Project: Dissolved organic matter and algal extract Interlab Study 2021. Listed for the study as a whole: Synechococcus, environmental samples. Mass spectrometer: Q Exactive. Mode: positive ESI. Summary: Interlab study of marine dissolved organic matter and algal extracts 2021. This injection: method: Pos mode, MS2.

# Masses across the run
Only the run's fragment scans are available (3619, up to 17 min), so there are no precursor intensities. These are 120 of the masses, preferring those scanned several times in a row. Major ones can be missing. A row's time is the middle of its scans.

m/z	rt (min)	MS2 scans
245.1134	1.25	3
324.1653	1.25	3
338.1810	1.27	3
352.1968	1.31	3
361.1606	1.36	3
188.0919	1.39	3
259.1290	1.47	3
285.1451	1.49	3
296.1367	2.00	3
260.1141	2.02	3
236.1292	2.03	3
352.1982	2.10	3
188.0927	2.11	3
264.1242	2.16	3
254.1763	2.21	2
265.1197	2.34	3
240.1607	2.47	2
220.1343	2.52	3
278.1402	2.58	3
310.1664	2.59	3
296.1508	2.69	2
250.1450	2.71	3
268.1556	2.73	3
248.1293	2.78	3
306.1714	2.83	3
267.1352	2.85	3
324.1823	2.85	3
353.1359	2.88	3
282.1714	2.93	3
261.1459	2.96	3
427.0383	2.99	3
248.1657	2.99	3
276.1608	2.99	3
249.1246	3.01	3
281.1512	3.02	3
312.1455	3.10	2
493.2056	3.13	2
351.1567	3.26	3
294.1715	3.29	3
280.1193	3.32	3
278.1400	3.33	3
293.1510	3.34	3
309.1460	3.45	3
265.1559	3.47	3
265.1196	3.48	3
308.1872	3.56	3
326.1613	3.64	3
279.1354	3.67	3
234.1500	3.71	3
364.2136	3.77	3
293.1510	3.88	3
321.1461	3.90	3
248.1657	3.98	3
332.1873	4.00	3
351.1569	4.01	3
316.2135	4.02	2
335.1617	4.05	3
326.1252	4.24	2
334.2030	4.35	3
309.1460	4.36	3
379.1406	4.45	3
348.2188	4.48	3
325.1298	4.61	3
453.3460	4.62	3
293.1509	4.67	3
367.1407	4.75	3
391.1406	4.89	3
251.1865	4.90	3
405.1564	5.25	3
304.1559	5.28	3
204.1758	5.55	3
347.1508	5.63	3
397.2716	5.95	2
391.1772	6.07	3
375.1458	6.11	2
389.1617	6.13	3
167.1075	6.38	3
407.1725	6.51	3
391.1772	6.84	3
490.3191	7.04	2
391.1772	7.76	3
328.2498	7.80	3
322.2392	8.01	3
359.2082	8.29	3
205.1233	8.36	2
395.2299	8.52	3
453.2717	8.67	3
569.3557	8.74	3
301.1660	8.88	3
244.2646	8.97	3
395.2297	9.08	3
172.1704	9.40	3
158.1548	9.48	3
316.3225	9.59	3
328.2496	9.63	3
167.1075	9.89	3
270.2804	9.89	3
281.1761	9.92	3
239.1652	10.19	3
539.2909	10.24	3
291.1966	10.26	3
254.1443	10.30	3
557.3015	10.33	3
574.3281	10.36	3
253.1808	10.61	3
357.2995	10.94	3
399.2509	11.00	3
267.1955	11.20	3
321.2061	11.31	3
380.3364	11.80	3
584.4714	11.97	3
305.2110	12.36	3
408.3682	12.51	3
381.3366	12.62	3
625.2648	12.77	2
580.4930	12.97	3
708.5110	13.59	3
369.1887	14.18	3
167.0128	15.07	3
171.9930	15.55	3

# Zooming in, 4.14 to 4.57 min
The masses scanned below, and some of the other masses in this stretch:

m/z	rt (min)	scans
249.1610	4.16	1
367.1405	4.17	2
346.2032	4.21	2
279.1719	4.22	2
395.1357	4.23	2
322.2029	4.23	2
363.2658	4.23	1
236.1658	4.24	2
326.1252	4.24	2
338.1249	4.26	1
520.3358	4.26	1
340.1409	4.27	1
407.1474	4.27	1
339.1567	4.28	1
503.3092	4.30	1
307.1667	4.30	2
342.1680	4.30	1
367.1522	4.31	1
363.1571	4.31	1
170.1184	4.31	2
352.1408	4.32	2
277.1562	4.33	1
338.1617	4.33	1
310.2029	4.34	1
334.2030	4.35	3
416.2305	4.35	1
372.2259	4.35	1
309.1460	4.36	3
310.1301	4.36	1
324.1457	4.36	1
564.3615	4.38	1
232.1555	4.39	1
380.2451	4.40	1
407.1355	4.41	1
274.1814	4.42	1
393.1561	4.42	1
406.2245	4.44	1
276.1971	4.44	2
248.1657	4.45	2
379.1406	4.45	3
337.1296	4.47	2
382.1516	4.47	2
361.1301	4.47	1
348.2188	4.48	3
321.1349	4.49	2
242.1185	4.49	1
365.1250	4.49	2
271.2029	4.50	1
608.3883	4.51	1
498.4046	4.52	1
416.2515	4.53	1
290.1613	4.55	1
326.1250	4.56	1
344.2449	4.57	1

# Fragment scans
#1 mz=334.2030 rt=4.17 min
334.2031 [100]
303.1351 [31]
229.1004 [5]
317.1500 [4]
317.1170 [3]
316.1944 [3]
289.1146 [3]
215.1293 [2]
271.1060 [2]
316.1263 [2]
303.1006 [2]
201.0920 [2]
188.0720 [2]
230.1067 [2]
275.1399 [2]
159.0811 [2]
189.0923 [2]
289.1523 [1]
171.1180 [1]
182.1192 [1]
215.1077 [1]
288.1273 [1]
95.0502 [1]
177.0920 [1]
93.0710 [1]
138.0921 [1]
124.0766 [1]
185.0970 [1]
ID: Composition C19H28NO4+; not identified further. A better scan would help confirm this.

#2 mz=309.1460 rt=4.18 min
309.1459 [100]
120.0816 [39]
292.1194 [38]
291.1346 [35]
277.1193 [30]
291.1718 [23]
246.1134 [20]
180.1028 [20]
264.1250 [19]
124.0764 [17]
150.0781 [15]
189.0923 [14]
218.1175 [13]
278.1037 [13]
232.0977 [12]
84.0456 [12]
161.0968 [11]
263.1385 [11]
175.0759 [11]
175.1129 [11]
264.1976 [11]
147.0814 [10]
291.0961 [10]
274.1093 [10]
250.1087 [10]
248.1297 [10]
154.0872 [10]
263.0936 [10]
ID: Likely formula C15H20N2O5 ([M+H]+, ion C15H21N2O5+).
Peaks: 309.1459: C15H21N2O5+ (precursor) | 292.1194: C15H18NO5+ (NH3 lost) | 291.1346: C15H19N2O4+ (H2O lost) | 278.1037: C14H16NO5+ (CH5N lost) | 277.1193: C14H17N2O4+ (CH4O lost) | 274.1093: C15H16NO4+ (H2O + NH3 lost) | 264.1250: C14H18NO4+ (CH3NO lost) | 263.0936: C14H15O5+ (CH6N2 lost) | 250.1087: C13H16NO4+ (C2H5NO lost) | 248.1297: C14H18NO3+ (CH3NO2 lost) | 246.1134: C14H16NO3+ (CH5NO2 lost) | 232.0977: C13H14NO3+ (C2H7NO2 lost) | 189.0923: C12H13O2+ (C3H8N2O3 lost) | 180.1028: C10H14NO2+ (C5H7NO3 lost) | 175.1129: C12H15O+ (C3H6N2O4 lost) | 175.0759: C11H11O2+ (C4H10N2O3 lost) | 161.0968: C11H13O+ (C4H8N2O4 lost) | 154.0872: C8H12NO2+ (C7H9NO3 lost) | 147.0814: C10H11O+ (C5H10N2O4 lost) | 124.0764: C7H10NO+ (C8H11NO4 lost) | 120.0816: C8H10N+ (C7H11NO5 lost) | 84.0456: C4H6NO+
Ranked candidates for C15H20N2O5 [M+H]+: COC(=O)C(Cc1ccccc1)NC(=O)CCC(N)C(=O)O (in silico), p=8% | COC(=O)C(Cc1ccccc1)NC(CCC(N)=O)C(=O)O (in silico), p=4% | not listed, p=88%

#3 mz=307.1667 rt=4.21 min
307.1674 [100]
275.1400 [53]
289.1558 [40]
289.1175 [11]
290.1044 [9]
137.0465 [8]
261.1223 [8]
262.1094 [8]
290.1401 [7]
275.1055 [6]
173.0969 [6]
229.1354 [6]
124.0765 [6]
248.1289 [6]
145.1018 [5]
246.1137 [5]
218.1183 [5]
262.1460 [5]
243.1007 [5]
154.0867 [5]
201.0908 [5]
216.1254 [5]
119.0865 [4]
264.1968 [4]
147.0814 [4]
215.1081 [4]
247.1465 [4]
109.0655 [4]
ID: Composition C16H23N2O4+; not identified further.
Peaks: 307.1674: C16H23N2O4+ (precursor) | 290.1401: C16H20NO4+ (NH3 lost) | 289.1558: C16H21N2O3+ (H2O lost) | 275.1400: C15H19N2O3+ (CH4O lost) | 262.1460: C15H20NO3+ (CH3NO lost) | 262.1094: C14H16NO4+ (C2H7N lost) | 248.1289: C14H18NO3+ (C2H5NO lost) | 247.1465: C14H19N2O2+ (C2H4O2 lost) | 246.1137: C14H16NO3+ (C2H7NO lost) | 229.1354: C14H17N2O+ (C2H6O3 lost) | 218.1183: C13H16NO2+ (C3H7NO2 lost) | 216.1254: C10H18NO4+ (C6H5N lost) | 215.1081: C14H15O2+ (C2H8N2O2 lost) | 173.0969: C12H13O+ (C4H10N2O3 lost) | 154.0867: C8H12NO2+ (C8H11NO2 lost) | 147.0814: C10H11O+ (C6H12N2O3 lost) | 145.1018: C11H13+ (C5H10N2O4 lost) | 124.0765: C7H10NO+ (C9H13NO3 lost) | 119.0865: C9H11+ (C7H12N2O4 lost) | 109.0655: C7H9O+ (C9H14N2O3 lost)

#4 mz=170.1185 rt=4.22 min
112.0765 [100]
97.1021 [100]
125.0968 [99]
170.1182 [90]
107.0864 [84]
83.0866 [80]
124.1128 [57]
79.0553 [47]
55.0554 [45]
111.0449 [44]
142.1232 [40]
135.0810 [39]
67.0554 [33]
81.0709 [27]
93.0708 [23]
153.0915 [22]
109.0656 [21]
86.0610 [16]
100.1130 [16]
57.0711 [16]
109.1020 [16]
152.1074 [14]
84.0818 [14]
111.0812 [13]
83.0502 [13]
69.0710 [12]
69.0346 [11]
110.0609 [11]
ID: Composition C9H16NO2+; not identified further.
Peaks: 170.1182: C9H16NO2+ (precursor) | 153.0915: C9H13O2+ (NH3 lost) | 152.1074: C9H14NO+ (H2O lost) | 142.1232: C8H16NO+ (CO lost) | 125.0968: C8H13O+ (CH3NO lost) | 124.1128: C8H14N+ (CH2O2 lost) | 112.0765: C6H10NO+ (C3H6O lost) | 111.0812: C7H11O+ (C2H5NO lost) | 111.0449: C6H7O2+ (C3H9N lost) | 110.0609: C6H8NO+ (C3H8O lost) | 109.1020: C8H13+ (CH3NO2 lost) | 109.0656: C7H9O+ (C2H7NO lost) | 107.0864: C8H11+ (CH5NO2 lost) | 100.1130: C6H14N+ (C3H2O2 lost) | 97.1021: C7H13+ (C2H3NO2 lost) | 93.0708: C7H9+ (C2H7NO2 lost) | 86.0610: C4H8NO+ (C5H8O lost) | 84.0818: C5H10N+ (C4H6O2 lost) | 83.0866: C6H11+ (C3H5NO2 lost) | 83.0502: C5H7O+ (C4H9NO lost) | 81.0709: C6H9+ (C3H7NO2 lost) | 79.0553: C6H7+ (C3H9NO2 lost) | 69.0710: C5H9+ (C4H7NO2 lost) | 69.0346: C4H5O+ (C5H11NO lost) | 67.0554: C5H7+ (C4H9NO2 lost) | 57.0711: C4H9+ (C5H7NO2 lost) | 55.0554: C4H7+ (C5H9NO2 lost)

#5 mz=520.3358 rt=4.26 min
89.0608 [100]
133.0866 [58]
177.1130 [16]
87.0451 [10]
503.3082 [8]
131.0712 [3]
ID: Neutral formula C22H46O12 ([M+NH4]+); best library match undecaethylene glycol, SMILES O(CCO)CCOCCOCCOCCOCCOCCOCCOCCOCCOCCO.
Peaks: 503.3082: C22H47O12+ (NH3 lost) | 177.1130: C8H17O4+ from *CCOCCOCCOCCO | 131.0712: C6H11O3+ | 89.0608: C4H9O2+ from *CCOCCO | 87.0451: C4H7O2+

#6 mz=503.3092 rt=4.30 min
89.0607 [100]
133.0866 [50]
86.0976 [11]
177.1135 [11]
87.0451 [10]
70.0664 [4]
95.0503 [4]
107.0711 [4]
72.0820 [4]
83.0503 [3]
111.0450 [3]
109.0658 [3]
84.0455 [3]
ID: Appears at about the same time as scan 5, and together they fit one molecule, C22H46O12, as [M+NH4]+ there and [M+H]+ here. Going by this scan only: Fragments with one fitting formula: 89.0607 C4H9O2+, 87.0451 C4H7O2+, 86.0976 C5H12N+. Possible markers: 89.0607 (polyethylene glycol unit). Candidate ion formulas, none certain: C23H43N4O8+, score 0.12. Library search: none.

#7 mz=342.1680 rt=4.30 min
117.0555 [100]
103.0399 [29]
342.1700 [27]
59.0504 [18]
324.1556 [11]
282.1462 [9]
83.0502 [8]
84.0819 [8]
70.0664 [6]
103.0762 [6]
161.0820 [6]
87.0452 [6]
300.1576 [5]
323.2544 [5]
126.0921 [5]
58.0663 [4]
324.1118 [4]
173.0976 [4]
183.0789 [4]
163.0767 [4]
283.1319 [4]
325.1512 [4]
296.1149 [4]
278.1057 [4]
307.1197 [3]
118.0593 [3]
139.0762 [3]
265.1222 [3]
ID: Ion formula probably C15H24N3O6+.
Peaks: 342.1700: C15H24N3O6+ (precursor) | 324.1556: C15H22N3O5+ (H2O lost) | 300.1576: C13H22N3O5+ (C2H2O lost) | 282.1462: C13H20N3O4+ (C2H4O2 lost) | 161.0820: C7H13O4+ (C8H11N3O2 lost) | 126.0921: C7H12NO+ | 117.0555: C5H9O3+ | 103.0762: C5H11O2+ | 103.0399: C4H7O3+ | 87.0452: C4H7O2+ | 84.0819: C5H10N+ | 83.0502: C5H7O+ | 70.0664: C4H8N+ | 59.0504: C3H7O+ | 58.0663: C3H8N+

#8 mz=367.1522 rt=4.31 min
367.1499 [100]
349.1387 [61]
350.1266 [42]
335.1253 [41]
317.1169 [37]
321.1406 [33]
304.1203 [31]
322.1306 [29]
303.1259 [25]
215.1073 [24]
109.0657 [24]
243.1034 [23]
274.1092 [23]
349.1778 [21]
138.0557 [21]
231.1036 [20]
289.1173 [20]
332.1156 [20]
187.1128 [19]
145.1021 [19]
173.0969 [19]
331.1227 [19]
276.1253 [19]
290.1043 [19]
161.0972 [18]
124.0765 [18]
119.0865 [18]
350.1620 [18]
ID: Ion formula probably C17H23N2O7+. A better scan would help confirm this.
Peaks: 367.1499: C17H23N2O7+ (precursor) | 350.1266: C17H20NO7+ (NH3 lost) | 335.1253: C16H19N2O6+ (CH4O lost) | 332.1156: C17H18NO6+ (H2O + NH3 lost) | 322.1306: C16H20NO6+ (CH3NO lost) | 317.1169: C16H17N2O5+ | 304.1203: C16H18NO5+ (CH5NO2 lost) | 290.1043: C15H16NO5+ (C2H7NO2 lost) | 289.1173: C12H19NO7+• | 276.1253: C15H18NO4+ (C2H5NO3 lost) | 274.1092: C15H16NO4+ (C2H7NO3 lost) | 243.1034: C15H15O3+ (C2H8N2O4 lost) | 231.1036: C14H15O3+ (C3H8N2O4 lost) | 215.1073: C14H15O2+ (C3H8N2O5 lost) | 187.1128: C13H15O+ (C4H8N2O6 lost) | 173.0969: C12H13O+ (C5H10N2O6 lost) | 161.0972: C11H13O+ | 145.1021: C11H13+ | 138.0557: C7H8NO2+ | 124.0765: C7H10NO+ | 119.0865: C9H11+ | 109.0657: C7H9O+

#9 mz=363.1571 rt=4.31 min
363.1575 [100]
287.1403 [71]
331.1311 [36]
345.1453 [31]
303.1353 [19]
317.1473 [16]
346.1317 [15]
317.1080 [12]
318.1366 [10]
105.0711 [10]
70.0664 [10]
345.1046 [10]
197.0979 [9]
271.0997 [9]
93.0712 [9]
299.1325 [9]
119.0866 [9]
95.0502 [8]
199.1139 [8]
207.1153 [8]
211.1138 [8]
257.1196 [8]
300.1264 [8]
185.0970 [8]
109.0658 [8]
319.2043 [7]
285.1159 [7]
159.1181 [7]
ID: Ion formula probably C18H23N2O6+. A better scan would help confirm this.
Peaks: 363.1575: C18H23N2O6+ (precursor) | 346.1317: C18H20NO6+ (NH3 lost) | 345.1453: C18H21N2O5+ (H2O lost) | 331.1311: C17H19N2O5+ (CH4O lost) | 318.1366: C17H20NO5+ (CH3NO lost) | 303.1353: C16H19N2O4+ (C2H4O2 lost) | 300.1264: C17H18NO4+ (CH5NO2 lost) | 287.1403: C16H19N2O3+ (C2H4O3 lost) | 257.1196: C16H17O3+ (C2H6N2O3 lost) | 211.1138: C15H15O+ (C3H8N2O5 lost) | 199.1139: C14H15O+ (C4H8N2O5 lost) | 197.0979: C14H13O+ (C4H10N2O5 lost) | 185.0970: C13H13O+ (C5H10N2O5 lost) | 159.1181: C12H15+ | 119.0866: C9H11+ | 109.0658: C7H9O+ | 105.0711: C8H9+ | 95.0502: C6H7O+ | 93.0712: C7H9+ | 70.0664: C4H8N+

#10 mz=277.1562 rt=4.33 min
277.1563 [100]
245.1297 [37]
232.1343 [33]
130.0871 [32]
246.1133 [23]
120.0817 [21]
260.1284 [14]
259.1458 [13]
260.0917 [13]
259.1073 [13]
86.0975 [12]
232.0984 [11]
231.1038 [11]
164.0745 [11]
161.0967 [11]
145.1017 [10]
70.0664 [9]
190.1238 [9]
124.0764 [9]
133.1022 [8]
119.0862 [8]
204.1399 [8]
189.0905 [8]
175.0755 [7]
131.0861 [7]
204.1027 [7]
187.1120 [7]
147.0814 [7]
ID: Composition C15H21N2O3+; not identified further.
Peaks: 277.1563: C15H21N2O3+ (precursor) | 260.1284: C15H18NO3+ (NH3 lost) | 259.1458: C15H19N2O2+ (H2O lost) | 246.1133: C14H16NO3+ (CH5N lost) | 245.1297: C14H17N2O2+ (CH4O lost) | 232.1343: C14H18NO2+ (CH3NO lost) | 232.0984: C13H14NO3+ (C2H7N lost) | 231.1038: C14H15O3+ (CH6N2 lost) | 204.1399: C13H18NO+ (C2H3NO2 lost) | 204.1027: C12H14NO2+ (C3H7NO lost) | 190.1238: C12H16NO+ (C3H5NO2 lost) | 187.1120: C13H15O+ (C2H6N2O2 lost) | 175.0755: C11H11O2+ (C4H10N2O lost) | 161.0967: C11H13O+ (C4H8N2O2 lost) | 147.0814: C10H11O+ (C5H10N2O2 lost) | 145.1017: C11H13+ (C4H8N2O3 lost) | 131.0861: C10H11+ (C5H10N2O3 lost) | 130.0871: C6H12NO2+ (C9H9NO lost) | 124.0764: C7H10NO+ (C8H11NO2 lost) | 120.0817: C8H10N+ (C7H11NO3 lost) | 119.0862: C9H11+ (C6H10N2O3 lost) | 86.0975: C5H12N+ (C10H9NO3 lost) | 70.0664: C4H8N+

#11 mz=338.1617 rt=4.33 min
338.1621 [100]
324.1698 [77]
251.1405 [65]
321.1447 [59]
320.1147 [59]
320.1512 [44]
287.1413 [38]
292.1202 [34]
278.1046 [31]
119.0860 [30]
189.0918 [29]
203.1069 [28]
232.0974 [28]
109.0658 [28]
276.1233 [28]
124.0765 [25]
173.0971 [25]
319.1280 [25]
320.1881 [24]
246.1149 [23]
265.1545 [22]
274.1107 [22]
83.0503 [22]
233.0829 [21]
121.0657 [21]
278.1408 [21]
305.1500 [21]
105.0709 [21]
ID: Ion formula probably C17H24NO6+.
Peaks: 338.1621: C17H24NO6+ (precursor) | 320.1512: C17H22NO5+ (H2O lost) | 292.1202: C15H18NO5+ (C2H6O lost) | 278.1408: C15H20NO4+ (C2H4O2 lost) | 278.1046: C14H16NO5+ (C3H8O lost) | 276.1233: C15H18NO4+ (C2H6O2 lost) | 246.1149: C14H16NO3+ (C3H8O3 lost) | 233.0829: C13H13O4+ (C4H11NO2 lost) | 232.0974: C13H14NO3+ (C4H10O3 lost) | 203.1069: C13H15O2+ (C4H9NO4 lost) | 189.0918: C12H13O2+ (C5H11NO4 lost) | 173.0971: C12H13O+ (C5H11NO5 lost) | 121.0657: C8H9O+ | 119.0860: C9H11+ | 109.0658: C7H9O+ | 105.0709: C8H9+ | 83.0503: C5H7O+

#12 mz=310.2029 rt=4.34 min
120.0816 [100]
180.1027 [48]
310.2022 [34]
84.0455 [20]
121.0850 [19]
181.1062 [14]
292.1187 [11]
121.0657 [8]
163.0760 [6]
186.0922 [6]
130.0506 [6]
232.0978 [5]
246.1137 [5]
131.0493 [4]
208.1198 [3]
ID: Composition C17H28NO4+; not identified further.
Peaks: 310.2022: C17H28NO4+ (precursor) | 180.1027: C10H14NO2+ (C7H14O2 lost) | 163.0760: C10H11O2+ (C7H17NO2 lost) | 130.0506: C5H8NO3+ (C12H20O lost) | 121.0657: C8H9O+ (C9H19NO3 lost) | 120.0816: C8H10N+ (C9H18O4 lost) | 84.0455: C4H6NO+

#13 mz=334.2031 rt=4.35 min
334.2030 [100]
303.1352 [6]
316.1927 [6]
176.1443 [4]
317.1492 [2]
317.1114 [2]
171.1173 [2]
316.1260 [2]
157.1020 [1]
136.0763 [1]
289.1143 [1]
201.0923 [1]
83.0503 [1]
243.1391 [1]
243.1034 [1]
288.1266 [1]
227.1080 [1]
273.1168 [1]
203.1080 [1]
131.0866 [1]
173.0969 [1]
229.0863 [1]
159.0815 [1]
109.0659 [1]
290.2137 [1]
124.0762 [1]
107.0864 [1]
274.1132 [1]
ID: Composition C19H28NO4+; not identified further.
Peaks: 334.2030: C19H28NO4+ (precursor) | 316.1927: C19H26NO3+ (H2O lost) | 290.2137: C18H28NO2+ (CO2 lost) | 243.1391: C16H19O2+ (C3H9NO2 lost) | 203.1080: C13H15O2+ (C6H13NO2 lost) | 201.0923: C13H13O2+ (C6H15NO2 lost) | 176.1443: C12H18N+ (C7H10O4 lost) | 173.0969: C12H13O+ (C7H15NO3 lost) | 171.1173: C13H15+ (C6H13NO4 lost) | 159.0815: C11H11O+ (C8H17NO3 lost) | 157.1020: C12H13+ (C7H15NO4 lost) | 136.0763: C8H10NO+ (C11H18O3 lost) | 131.0866: C10H11+ | 124.0762: C7H10NO+ | 109.0659: C7H9O+ | 107.0864: C8H11+ | 83.0503: C5H7O+
Ranked candidates for C19H27NO4 [M+H]+: Drotebanol, COc1ccc2c(c1OC)C13CCN(C)C(C2)C1(O)CCC(O)C3, p=6% | CC12CCC3C(CCC(=NO)C3(C)C)C1CC(C1=CCOC1=O)O2, p=4% | CC12CCC3C(C(O)CC4CC(=O)C(=NO)CC43C)C1CCC2=O, p=3% | not listed, p=87%

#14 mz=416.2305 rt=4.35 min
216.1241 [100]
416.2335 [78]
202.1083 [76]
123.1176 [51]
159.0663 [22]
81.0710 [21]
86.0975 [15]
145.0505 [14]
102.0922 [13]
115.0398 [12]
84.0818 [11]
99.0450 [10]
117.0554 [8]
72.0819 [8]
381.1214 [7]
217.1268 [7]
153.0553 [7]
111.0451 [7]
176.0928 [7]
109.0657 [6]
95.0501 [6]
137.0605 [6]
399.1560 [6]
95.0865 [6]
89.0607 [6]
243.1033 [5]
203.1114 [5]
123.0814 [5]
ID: Candidate ion formulas, none certain: C20H34NO8+, score 0.79. Assuming C20H34NO8+: assigned product ions: 216.1241 C10H18NO4+, 202.1083 C9H16NO4+, 176.0928 C7H14NO4+, 159.0663 C7H11O4+, 153.0553 C8H9O3+, 145.0505 C6H9O4+, 137.0605 C8H9O2+, 123.1176 C9H15+, 117.0554 C5H9O3+, 115.0398 C5H7O3+, 111.0451 C6H7O2+, 109.0657 C7H9O+, 99.0450 C5H7O2+, 95.0865 C7H11+, 95.0501 C6H7O+, 89.0607 C4H9O2+, 81.0710 C6H9+. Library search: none.

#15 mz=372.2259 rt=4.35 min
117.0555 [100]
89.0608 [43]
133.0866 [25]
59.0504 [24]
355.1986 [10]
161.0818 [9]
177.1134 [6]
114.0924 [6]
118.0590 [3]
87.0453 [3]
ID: [M+NH4]+ of C15H30O9, probably COC(=O)COCCOCCOCCOCCOCCOCCO.
Peaks: 355.1986: C15H31O9+ (NH3 lost) | 177.1134: C8H17O4+ from *CCOCCOCCOCCO | 161.0818: C7H13O4+ | 117.0555: C5H9O3+ | 89.0608: C4H9O2+ from *CCOCCO | 59.0504: C3H7O+
Ranked candidates for C15H30O9 [M+NH4]+: COC(=O)COCCOCCOCCOCCOCCOCCO, p=71% | O=C(O)CCOCCOCCOCCOCCOCCOCCO, p=5% | not listed, p=24%

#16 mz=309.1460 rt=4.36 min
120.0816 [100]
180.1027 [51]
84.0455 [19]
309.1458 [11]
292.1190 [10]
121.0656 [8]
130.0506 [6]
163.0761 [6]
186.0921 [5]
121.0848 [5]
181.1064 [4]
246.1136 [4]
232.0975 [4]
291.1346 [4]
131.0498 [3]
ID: Likely formula C15H20N2O5 ([M+H]+, ion C15H21N2O5+). Likely class: Carboxylic acids and derivatives.
Peaks: 309.1458: C15H21N2O5+ (precursor) | 292.1190: C15H18NO5+ (NH3 lost) | 246.1136: C14H16NO3+ (CH5NO2 lost) | 186.0921: C12H12NO+ (C3H9NO4 lost) | 180.1027: C10H14NO2+ (C5H7NO3 lost) | 163.0761: C10H11O2+ (C5H10N2O3 lost) | 130.0506: C5H8NO3+ (C10H13NO2 lost) | 121.0656: C8H9O+ (C7H12N2O4 lost) | 120.0816: C8H10N+ (C7H11NO5 lost) | 84.0455: C4H6NO+
Ranked candidates for C15H20N2O5 [M+H]+: COC(=O)C(Cc1ccccc1)NC(=O)CCC(N)C(=O)O (in silico), p=23% | not listed, p=77%

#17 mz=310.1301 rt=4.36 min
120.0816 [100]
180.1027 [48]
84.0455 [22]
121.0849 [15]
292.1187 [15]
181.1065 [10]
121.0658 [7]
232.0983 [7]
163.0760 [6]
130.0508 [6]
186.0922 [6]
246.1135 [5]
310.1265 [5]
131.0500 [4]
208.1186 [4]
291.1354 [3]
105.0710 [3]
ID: Likely formula C15H19NO6 ([M+H]+, ion C15H20NO6+). Likely class: Carboxylic acids and derivatives.
Peaks: 292.1187: C15H18NO5+ (H2O lost) | 246.1135: C14H16NO3+ (CH2O2 + H2O lost) | 232.0983: C13H14NO3+ (C2H6O3 lost) | 186.0922: C12H12NO+ (C3H8O5 lost) | 180.1027: C10H14NO2+ (C5H6O4 lost) | 163.0760: C10H11O2+ (C5H9NO4 lost) | 130.0508: C5H8NO3+ (C10H12O3 lost) | 121.0658: C8H9O+ (C7H11NO5 lost) | 120.0816: C8H10N+ (C7H10O6 lost) | 84.0455: C4H6NO+

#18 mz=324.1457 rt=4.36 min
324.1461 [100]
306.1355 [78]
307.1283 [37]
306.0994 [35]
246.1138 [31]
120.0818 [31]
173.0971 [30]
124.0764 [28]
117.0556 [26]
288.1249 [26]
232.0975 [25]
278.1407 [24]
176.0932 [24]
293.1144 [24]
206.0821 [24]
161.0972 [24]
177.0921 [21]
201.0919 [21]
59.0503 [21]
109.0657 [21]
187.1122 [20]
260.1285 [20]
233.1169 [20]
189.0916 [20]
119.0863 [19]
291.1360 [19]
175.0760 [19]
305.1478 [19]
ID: Composition C16H22NO6+; not identified further.
Peaks: 324.1461: C16H22NO6+ (precursor) | 306.1355: C16H20NO5+ (H2O lost) | 288.1249: C16H18NO4+ (2 H2O lost) | 278.1407: C15H20NO4+ (CH2O2 lost) | 260.1285: C15H18NO3+ (CH2O2 + H2O lost) | 246.1138: C14H16NO3+ (C2H6O3 lost) | 232.0975: C13H14NO3+ (C3H8O3 lost) | 206.0821: C11H12NO3+ (C5H10O3 lost) | 201.0919: C13H13O2+ (C3H9NO4 lost) | 189.0916: C12H13O2+ (C4H9NO4 lost) | 187.1122: C13H15O+ (C3H7NO5 lost) | 177.0921: C11H13O2+ (C5H9NO4 lost) | 176.0932: C7H14NO4+ (C9H8O2 lost) | 175.0760: C11H11O2+ (C5H11NO4 lost) | 173.0971: C12H13O+ (C4H9NO5 lost) | 161.0972: C11H13O+ (C5H9NO5 lost) | 124.0764: C7H10NO+ | 120.0818: C8H10N+ | 119.0863: C9H11+ | 117.0556: C5H9O3+ | 109.0657: C7H9O+ | 59.0503: C3H7O+

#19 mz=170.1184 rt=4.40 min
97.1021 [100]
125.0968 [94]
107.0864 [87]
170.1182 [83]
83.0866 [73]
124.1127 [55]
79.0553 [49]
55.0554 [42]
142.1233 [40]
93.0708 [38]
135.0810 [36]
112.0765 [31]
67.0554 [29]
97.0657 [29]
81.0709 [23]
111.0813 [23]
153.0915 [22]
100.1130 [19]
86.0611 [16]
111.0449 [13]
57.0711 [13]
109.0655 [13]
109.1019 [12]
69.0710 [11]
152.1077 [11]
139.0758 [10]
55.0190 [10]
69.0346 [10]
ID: Composition C9H16NO2+; not identified further.
Peaks: 170.1182: C9H16NO2+ (precursor) | 153.0915: C9H13O2+ (NH3 lost) | 152.1077: C9H14NO+ (H2O lost) | 142.1233: C8H16NO+ (CO lost) | 139.0758: C8H11O2+ (CH5N lost) | 125.0968: C8H13O+ (CH3NO lost) | 124.1127: C8H14N+ (CH2O2 lost) | 112.0765: C6H10NO+ (C3H6O lost) | 111.0813: C7H11O+ (C2H5NO lost) | 111.0449: C6H7O2+ (C3H9N lost) | 109.1019: C8H13+ (CH3NO2 lost) | 109.0655: C7H9O+ (C2H7NO lost) | 107.0864: C8H11+ (CH5NO2 lost) | 100.1130: C6H14N+ (C3H2O2 lost) | 97.1021: C7H13+ (C2H3NO2 lost) | 97.0657: C6H9O+ (C3H7NO lost) | 93.0708: C7H9+ (C2H7NO2 lost) | 86.0611: C4H8NO+ (C5H8O lost) | 83.0866: C6H11+ (C3H5NO2 lost) | 81.0709: C6H9+ (C3H7NO2 lost) | 79.0553: C6H7+ (C3H9NO2 lost) | 69.0710: C5H9+ (C4H7NO2 lost) | 69.0346: C4H5O+ (C5H11NO lost) | 67.0554: C5H7+ (C4H9NO2 lost) | 57.0711: C4H9+ (C5H7NO2 lost) | 55.0554: C4H7+ (C5H9NO2 lost) | 55.0190: C3H3O+ (C6H13NO lost)
Ranked candidates for C9H17NO3 [M+H-H2O]+: 9-amino-9-oxononanoic acid, NC(=O)CCCCCCCC(=O)O, p=10% | not listed, p=90%

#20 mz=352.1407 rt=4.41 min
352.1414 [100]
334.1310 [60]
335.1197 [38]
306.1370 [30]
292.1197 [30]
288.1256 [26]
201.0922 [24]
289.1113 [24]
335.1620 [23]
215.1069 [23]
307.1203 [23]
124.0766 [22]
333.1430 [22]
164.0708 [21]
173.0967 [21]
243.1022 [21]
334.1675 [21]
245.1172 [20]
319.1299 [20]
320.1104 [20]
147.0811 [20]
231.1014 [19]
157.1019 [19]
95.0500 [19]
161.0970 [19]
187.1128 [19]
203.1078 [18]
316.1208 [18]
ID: Ion formula probably C17H22NO7+.
Peaks: 352.1414: C17H22NO7+ (precursor) | 334.1310: C17H20NO6+ (H2O lost) | 316.1208: C17H18NO5+ (2 H2O lost) | 307.1203: C16H19O6+ (CH3NO lost) | 306.1370: C16H20NO5+ (CH2O2 lost) | 292.1197: C15H18NO5+ (C2H4O2 lost) | 288.1256: C16H18NO4+ (CH2O2 + H2O lost) | 243.1022: C15H15O3+ (C2H7NO4 lost) | 215.1069: C14H15O2+ (C3H7NO5 lost) | 203.1078: C13H15O2+ (C4H7NO5 lost) | 201.0922: C13H13O2+ (C4H9NO5 lost) | 187.1128: C13H15O+ (C4H7NO6 lost) | 173.0967: C12H13O+ (C5H9NO6 lost) | 164.0708: C9H10NO2+ (C8H12O5 lost) | 161.0970: C11H13O+ (C6H9NO6 lost) | 157.1019: C12H13+ (C5H9NO7 lost) | 147.0811: C10H11O+ | 124.0766: C7H10NO+ | 95.0500: C6H7O+

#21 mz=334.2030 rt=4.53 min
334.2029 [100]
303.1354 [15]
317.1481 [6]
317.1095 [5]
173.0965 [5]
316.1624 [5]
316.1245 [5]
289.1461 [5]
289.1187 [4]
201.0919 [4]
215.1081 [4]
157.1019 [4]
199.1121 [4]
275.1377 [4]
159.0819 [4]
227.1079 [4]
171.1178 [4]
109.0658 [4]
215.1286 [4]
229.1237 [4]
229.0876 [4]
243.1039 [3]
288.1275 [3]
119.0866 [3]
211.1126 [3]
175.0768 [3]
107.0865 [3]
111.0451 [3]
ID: Ion formula probably C19H28NO4+.
Peaks: 334.2029: C19H28NO4+ (precursor) | 289.1461: C17H21O4+ (C2H7N lost) | 229.1237: C15H17O2+ (C4H11NO2 lost) | 215.1286: C11H19O4+ (C8H9N lost) | 215.1081: C14H15O2+ (C5H13NO2 lost) | 201.0919: C13H13O2+ (C6H15NO2 lost) | 199.1121: C14H15O+ (C5H13NO3 lost) | 175.0768: C11H11O2+ (C8H17NO2 lost) | 173.0965: C12H13O+ (C7H15NO3 lost) | 171.1178: C13H15+ (C6H13NO4 lost) | 159.0819: C11H11O+ (C8H17NO3 lost) | 157.1019: C12H13+ (C7H15NO4 lost) | 119.0866: C9H11+ | 111.0451: C6H7O2+ | 109.0658: C7H9O+ | 107.0865: C8H11+

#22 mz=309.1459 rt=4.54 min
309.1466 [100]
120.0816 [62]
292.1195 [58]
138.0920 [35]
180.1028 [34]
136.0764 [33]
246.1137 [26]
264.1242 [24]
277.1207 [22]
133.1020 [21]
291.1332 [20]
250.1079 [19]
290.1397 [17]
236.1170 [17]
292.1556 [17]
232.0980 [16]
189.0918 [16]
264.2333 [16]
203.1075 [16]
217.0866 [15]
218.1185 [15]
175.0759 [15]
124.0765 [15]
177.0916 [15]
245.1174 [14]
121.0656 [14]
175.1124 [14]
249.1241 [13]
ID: Likely formula C15H20N2O5 ([M+H]+, ion C15H21N2O5+).
Peaks: 309.1466: C15H21N2O5+ (precursor) | 292.1195: C15H18NO5+ (NH3 lost) | 277.1207: C14H17N2O4+ (CH4O lost) | 264.1242: C14H18NO4+ (CH3NO lost) | 250.1079: C13H16NO4+ (C2H5NO lost) | 249.1241: C13H17N2O3+ (C2H4O2 lost) | 246.1137: C14H16NO3+ (CH5NO2 lost) | 236.1170: C12H16N2O3+• | 232.0980: C13H14NO3+ (C2H7NO2 lost) | 218.1185: C13H16NO2+ (C2H5NO3 lost) | 217.0866: C13H13O3+ (C2H8N2O2 lost) | 203.1075: C13H15O2+ (C2H6N2O3 lost) | 189.0918: C12H13O2+ (C3H8N2O3 lost) | 180.1028: C10H14NO2+ (C5H7NO3 lost) | 177.0916: C11H13O2+ (C4H8N2O3 lost) | 175.1124: C12H15O+ (C3H6N2O4 lost) | 175.0759: C11H11O2+ (C4H10N2O3 lost) | 138.0920: C8H12NO+ (C7H9NO4 lost) | 136.0764: C8H10NO+ (C7H11NO4 lost) | 124.0765: C7H10NO+ (C8H11NO4 lost) | 121.0656: C8H9O+ (C7H12N2O4 lost) | 120.0816: C8H10N+ (C7H11NO5 lost)
Ranked candidates for C15H20N2O5 [M+H]+: COC(=O)C(Cc1ccccc1)NC(=O)C(N)CCC(=O)O, p=6% | COC(=O)CC(N)C(=O)NC(Cc1ccccc1)C(=O)OC, p=5% | COC(=O)C(Cc1ccccc1)NC(=O)CCC(N)C(=O)O (in silico), p=3% | not listed, p=86%

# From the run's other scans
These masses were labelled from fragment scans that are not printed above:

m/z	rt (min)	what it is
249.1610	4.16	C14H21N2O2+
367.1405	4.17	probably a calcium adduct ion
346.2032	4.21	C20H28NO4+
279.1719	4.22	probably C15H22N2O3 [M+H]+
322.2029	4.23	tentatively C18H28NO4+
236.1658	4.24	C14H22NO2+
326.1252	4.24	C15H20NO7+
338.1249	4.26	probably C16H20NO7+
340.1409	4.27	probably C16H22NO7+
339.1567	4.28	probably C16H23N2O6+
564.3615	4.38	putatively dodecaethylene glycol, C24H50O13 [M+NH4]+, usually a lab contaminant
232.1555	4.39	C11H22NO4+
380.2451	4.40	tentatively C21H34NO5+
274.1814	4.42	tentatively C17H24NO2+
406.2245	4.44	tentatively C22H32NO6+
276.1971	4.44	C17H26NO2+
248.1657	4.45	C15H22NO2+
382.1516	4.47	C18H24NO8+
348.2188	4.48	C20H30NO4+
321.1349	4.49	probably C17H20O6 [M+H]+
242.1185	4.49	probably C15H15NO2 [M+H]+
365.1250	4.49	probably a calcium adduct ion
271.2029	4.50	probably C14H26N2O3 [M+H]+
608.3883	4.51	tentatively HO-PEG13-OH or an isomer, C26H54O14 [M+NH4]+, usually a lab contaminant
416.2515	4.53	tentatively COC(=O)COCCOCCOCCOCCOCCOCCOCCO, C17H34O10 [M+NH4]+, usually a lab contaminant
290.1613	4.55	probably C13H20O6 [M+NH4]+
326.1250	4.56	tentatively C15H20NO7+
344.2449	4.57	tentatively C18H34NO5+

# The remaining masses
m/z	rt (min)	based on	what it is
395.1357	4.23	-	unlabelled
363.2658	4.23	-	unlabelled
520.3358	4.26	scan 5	putatively undecaethylene glycol, C22H46O12 [M+NH4]+, usually a lab contaminant
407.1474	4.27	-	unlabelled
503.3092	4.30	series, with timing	probably [M+H]+ of the molecule that gives 520.3358 (putatively undecaethylene glycol), usually a lab contaminant
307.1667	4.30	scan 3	C16H23N2O4+
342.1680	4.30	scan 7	tentatively C15H24N3O6+
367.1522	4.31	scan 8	tentatively C17H23N2O7+
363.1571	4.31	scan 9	tentatively C18H23N2O6+
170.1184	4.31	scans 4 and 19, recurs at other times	C9H16NO2+ (perhaps background, or a peak's tail)
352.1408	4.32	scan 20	tentatively C17H22NO7+
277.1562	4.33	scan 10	C15H21N2O3+
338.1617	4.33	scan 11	tentatively C17H24NO6+
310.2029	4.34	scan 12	C17H28NO4+
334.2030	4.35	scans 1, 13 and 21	probably C19H28NO4+
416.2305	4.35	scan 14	unlabelled
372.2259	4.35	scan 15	likely COC(=O)COCCOCCOCCOCCOCCOCCO, C15H30O9 [M+NH4]+, usually a lab contaminant
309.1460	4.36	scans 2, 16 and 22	probably C15H20N2O5 [M+H]+
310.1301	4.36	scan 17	probably C15H19NO6 [M+H]+
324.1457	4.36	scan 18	C16H22NO6+
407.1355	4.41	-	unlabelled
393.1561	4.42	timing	probably [M+K]+ of the molecule that gives 372.2259 (likely COC(=O)COCCOCCOCCOCCOCCOCCO), usually a lab contaminant
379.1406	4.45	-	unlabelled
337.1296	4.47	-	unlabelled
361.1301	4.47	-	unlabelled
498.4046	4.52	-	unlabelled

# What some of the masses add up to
- At 4.26 min, 2 masses probably come from one molecule, putatively undecaethylene glycol (C22H46O12), usually a lab contaminant: 520.3358 [M+NH4]+ and 503.3092 [M+H]+.
- At 4.35 min, 2 masses probably come from one molecule, likely COC(=O)COCCOCCOCCOCCOCCOCCO (C15H30O9), usually a lab contaminant: 372.2259 [M+NH4]+ and 393.1561 [M+K]+.